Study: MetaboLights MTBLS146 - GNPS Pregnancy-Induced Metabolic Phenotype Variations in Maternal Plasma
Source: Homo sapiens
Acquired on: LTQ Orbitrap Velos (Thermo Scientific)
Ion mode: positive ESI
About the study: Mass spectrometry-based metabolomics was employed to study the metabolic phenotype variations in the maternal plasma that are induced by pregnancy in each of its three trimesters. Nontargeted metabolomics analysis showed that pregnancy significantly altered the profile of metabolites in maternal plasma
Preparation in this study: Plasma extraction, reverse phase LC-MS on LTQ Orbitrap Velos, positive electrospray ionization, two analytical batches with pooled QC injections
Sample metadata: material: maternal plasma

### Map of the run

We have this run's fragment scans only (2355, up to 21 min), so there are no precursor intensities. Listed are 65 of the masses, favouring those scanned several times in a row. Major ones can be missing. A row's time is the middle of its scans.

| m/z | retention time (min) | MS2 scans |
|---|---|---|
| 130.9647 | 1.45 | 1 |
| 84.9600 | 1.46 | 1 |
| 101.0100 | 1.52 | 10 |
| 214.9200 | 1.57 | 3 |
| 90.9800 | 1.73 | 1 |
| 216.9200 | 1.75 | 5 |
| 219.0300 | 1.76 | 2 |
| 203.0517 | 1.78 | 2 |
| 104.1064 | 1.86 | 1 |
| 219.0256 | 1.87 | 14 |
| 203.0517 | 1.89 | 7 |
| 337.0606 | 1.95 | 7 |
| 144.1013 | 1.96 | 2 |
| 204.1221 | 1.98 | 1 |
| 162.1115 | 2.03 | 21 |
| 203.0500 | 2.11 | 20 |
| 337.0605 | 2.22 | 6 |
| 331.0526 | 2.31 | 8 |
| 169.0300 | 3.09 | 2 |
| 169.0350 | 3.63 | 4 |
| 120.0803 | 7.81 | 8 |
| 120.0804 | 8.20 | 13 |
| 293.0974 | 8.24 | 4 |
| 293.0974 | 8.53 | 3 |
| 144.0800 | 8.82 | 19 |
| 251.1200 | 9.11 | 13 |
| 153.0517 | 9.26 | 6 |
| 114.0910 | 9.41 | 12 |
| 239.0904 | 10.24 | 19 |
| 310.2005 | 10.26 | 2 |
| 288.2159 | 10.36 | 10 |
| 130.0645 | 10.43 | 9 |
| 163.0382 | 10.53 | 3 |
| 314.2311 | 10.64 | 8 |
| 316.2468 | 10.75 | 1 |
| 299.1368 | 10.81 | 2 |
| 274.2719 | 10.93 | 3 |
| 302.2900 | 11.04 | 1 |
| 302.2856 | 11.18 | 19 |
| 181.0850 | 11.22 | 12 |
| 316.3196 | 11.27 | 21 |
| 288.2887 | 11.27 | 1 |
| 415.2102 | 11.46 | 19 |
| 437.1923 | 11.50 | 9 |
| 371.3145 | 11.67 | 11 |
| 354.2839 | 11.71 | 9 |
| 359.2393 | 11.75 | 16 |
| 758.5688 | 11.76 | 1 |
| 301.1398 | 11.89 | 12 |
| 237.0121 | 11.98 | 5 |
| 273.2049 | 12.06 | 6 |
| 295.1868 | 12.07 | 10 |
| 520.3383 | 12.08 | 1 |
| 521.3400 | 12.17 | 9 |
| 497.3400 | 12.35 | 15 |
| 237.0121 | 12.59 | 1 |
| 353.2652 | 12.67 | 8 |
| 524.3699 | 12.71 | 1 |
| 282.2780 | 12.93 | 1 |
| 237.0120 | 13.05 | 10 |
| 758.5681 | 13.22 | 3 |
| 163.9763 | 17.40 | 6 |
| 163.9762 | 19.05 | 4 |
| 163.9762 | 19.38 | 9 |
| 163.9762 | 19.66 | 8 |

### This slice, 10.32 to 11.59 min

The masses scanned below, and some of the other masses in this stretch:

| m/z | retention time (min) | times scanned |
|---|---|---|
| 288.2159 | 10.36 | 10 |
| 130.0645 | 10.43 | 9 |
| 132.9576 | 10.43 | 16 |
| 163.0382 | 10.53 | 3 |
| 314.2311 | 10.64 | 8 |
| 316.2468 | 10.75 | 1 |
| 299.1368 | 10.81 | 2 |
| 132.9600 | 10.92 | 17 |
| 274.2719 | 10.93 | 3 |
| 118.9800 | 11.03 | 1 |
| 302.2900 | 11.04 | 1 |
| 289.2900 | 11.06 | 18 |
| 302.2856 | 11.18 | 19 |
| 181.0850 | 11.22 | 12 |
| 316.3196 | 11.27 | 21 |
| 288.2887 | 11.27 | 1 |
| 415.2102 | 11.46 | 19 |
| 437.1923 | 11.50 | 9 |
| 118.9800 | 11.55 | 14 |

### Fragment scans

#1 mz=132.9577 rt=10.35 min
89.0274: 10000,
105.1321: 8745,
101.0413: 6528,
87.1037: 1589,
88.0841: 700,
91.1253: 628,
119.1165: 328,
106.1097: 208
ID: Likely inorganic or metal-containing ion. This scan alone may not settle the call.

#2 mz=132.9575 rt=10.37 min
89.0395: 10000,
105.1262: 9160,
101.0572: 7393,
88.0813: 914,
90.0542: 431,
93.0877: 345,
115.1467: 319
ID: Likely inorganic or metal-containing ion. This scan alone may not settle the call.

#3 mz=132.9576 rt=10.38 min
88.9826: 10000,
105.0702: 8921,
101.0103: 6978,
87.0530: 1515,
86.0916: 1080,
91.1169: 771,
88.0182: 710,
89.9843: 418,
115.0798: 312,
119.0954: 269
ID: Likely inorganic or metal-containing ion. This scan alone may not settle the call.

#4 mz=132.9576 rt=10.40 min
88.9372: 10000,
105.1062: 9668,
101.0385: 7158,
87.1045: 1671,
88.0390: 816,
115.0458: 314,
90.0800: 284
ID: Likely inorganic or metal-containing ion. This scan alone may not settle the call.

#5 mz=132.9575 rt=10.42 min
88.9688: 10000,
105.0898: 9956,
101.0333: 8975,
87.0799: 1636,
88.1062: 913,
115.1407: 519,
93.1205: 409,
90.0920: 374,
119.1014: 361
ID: Likely inorganic or metal-containing ion. This scan alone may not settle the call.

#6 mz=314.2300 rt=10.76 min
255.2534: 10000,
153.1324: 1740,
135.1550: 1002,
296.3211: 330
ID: Ion formula probably C17H32NO4+. This scan alone may not settle the call. Much of the strong signal is not assigned to this ion.

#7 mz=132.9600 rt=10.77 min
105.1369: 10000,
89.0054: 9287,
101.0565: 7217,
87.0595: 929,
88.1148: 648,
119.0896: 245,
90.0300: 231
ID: Likely inorganic or metal-containing ion. This scan alone may not settle the call.

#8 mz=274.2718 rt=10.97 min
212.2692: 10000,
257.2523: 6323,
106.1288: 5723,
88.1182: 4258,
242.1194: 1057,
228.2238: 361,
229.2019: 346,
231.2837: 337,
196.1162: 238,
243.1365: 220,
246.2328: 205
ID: Ion formula probably C16H36NO2+. This scan alone may not settle the call. Much of the strong signal is not assigned to this ion.

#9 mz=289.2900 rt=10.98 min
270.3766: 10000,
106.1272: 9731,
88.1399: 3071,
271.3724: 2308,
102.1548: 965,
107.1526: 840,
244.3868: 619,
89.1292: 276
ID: Ion formula probably C17H38NO2+. What was isolated is the M+1 isotope of that ion.

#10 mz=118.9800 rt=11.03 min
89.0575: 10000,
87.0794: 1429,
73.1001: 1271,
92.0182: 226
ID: Likely inorganic or metal-containing ion. This scan alone may not settle the call.

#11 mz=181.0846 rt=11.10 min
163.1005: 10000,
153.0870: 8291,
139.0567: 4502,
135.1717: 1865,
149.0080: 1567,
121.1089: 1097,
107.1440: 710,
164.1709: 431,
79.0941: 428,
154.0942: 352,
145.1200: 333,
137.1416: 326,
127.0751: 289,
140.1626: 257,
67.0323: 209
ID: Ion formula probably C10H13O3+. This scan alone may not settle the call. Much of the strong signal is not assigned to this ion.

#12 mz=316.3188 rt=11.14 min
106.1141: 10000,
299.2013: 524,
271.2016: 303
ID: Ion formula probably C19H42NO2+. This scan alone may not settle the call. Much of the strong signal is not assigned to this ion.

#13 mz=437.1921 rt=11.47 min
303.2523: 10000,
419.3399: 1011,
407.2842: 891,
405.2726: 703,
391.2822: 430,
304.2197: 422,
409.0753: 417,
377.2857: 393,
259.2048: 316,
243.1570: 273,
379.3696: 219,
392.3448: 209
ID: Ion formula probably C24H30NaO6+. This ion alone may not settle the call. Much of the strong signal is not assigned to this ion.

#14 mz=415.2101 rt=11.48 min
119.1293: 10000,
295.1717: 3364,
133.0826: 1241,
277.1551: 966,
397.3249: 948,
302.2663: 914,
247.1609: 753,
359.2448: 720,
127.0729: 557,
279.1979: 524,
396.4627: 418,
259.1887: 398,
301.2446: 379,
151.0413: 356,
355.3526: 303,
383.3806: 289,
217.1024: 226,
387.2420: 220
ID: Ion formula probably C24H31O6+. This scan alone may not settle the call. Much of the strong signal is not assigned to this ion.

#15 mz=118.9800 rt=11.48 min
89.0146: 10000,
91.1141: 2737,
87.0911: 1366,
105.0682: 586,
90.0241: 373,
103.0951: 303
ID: Likely inorganic or metal-containing ion. This scan alone may not settle the call.

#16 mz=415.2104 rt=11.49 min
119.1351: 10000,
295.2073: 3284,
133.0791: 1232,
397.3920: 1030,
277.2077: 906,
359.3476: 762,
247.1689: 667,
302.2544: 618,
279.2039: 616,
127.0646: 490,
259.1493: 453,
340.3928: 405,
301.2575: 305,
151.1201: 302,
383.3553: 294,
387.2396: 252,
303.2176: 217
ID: Ion formula probably C24H31O6+. This scan alone may not settle the call. Much of the strong signal is not assigned to this ion.

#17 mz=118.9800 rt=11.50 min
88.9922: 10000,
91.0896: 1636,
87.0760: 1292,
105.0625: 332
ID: Likely inorganic or metal-containing ion. This scan alone may not settle the call.

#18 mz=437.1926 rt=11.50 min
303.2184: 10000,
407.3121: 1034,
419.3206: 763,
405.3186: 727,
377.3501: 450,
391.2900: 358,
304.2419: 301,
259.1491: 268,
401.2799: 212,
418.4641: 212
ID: Ion formula probably C24H30NaO6+. This ion alone may not settle the call. Much of the strong signal is not assigned to this ion.

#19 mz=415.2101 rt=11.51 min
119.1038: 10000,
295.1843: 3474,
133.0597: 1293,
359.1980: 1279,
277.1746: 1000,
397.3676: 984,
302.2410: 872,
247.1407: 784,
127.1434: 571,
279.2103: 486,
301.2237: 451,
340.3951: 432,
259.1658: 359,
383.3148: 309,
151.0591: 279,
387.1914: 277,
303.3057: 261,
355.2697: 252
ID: Ion formula probably C24H31O6+. This scan alone may not settle the call. Much of the strong signal is not assigned to this ion.

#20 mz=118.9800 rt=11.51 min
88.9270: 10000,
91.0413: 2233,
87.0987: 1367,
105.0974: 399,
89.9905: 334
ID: Likely inorganic or metal-containing ion.

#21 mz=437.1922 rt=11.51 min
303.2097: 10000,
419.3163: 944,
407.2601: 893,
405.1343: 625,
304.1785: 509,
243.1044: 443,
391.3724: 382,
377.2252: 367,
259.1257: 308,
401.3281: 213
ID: Ion formula probably C24H30NaO6+. This ion alone may not settle the call.

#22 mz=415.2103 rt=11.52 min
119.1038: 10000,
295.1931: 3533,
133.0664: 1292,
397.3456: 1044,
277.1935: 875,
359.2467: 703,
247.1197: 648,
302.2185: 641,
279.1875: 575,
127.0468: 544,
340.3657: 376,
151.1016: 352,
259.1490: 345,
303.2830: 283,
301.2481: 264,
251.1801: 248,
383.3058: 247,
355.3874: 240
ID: Ion formula probably C24H31O6+. This scan alone may not settle the call. Much of the strong signal is not assigned to this ion.

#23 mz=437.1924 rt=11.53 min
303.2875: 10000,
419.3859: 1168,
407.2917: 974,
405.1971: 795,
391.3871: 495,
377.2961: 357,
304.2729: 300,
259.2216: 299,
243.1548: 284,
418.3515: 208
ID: Ion formula probably C24H30NaO6+. This ion alone may not settle the call. Much of the strong signal is not assigned to this ion.

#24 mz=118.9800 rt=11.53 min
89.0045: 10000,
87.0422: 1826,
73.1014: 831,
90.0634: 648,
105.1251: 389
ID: Likely inorganic or metal-containing ion. This scan alone may not settle the call.

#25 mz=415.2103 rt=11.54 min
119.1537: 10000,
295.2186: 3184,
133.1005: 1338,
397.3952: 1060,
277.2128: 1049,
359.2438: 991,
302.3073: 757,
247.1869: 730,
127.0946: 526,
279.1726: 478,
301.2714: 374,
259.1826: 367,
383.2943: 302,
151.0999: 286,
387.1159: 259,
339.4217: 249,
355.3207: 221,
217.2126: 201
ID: Ion formula probably C24H31O6+. This scan alone may not settle the call. Much of the strong signal is not assigned to this ion.

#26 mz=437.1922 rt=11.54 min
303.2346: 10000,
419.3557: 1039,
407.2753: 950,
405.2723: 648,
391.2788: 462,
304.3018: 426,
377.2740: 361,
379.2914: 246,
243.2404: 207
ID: Ion formula probably C24H30NaO6+. This ion alone may not settle the call. Much of the strong signal is not assigned to this ion.

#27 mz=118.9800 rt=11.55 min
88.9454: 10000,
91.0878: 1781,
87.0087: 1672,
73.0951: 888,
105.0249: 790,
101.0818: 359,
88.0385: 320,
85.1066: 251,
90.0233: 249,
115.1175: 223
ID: Likely inorganic or metal-containing ion. This scan alone may not settle the call.

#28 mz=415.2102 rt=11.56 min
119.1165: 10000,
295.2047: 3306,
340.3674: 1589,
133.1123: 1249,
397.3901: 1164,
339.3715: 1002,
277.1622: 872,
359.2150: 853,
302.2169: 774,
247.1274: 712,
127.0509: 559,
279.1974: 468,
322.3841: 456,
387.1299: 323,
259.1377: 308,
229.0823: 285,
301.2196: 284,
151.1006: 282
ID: Ion formula probably C24H31O6+. This scan alone may not settle the call. Much of the strong signal is not assigned to this ion.

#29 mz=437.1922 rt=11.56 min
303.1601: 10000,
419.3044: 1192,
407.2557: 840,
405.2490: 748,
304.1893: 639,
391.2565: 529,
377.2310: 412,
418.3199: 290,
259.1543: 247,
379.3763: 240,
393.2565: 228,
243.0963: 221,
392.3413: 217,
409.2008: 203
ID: Ion formula probably C24H30NaO6+. This ion alone may not settle the call.
Peaks: 303.1601: C18H23O4+

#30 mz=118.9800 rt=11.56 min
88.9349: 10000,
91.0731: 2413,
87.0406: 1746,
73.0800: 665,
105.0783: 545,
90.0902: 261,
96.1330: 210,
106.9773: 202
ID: Likely inorganic or metal-containing ion. This scan alone may not settle the call.

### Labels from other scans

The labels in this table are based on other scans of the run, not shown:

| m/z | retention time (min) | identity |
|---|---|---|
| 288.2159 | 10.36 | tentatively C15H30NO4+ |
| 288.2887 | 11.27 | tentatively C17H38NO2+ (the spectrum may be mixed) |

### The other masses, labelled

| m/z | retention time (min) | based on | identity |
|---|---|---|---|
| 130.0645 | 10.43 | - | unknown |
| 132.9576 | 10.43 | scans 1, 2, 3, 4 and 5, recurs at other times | probably an inorganic or metal-containing ion (perhaps background, or a peak's tail) |
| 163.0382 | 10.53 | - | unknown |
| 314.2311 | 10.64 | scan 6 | tentatively C17H32NO4+ (the spectrum may be mixed) |
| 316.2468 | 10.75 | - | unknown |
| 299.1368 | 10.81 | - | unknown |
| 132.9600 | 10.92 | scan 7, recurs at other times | probably an inorganic or metal-containing ion (perhaps background, or a peak's tail) |
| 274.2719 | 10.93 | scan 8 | tentatively C16H36NO2+ (the spectrum may be mixed) |
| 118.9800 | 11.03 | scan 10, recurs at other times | probably an inorganic or metal-containing ion (perhaps background, or a peak's tail) |
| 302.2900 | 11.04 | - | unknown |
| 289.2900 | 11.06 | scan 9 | perhaps an isotope peak of C17H38NO2+ |
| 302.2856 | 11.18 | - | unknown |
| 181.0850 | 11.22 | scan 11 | tentatively C10H13O3+ (the spectrum may be mixed) |
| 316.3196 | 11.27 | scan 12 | tentatively C19H42NO2+ (the spectrum may be mixed) |
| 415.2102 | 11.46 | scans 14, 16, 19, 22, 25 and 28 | tentatively C24H31O6+ (the spectrum may be mixed) |
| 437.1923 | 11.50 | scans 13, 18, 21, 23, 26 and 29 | tentatively C24H30NaO6+ (the spectrum may be mixed) |
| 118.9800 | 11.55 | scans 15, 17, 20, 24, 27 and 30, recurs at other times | probably an inorganic or metal-containing ion (perhaps background, or a peak's tail) |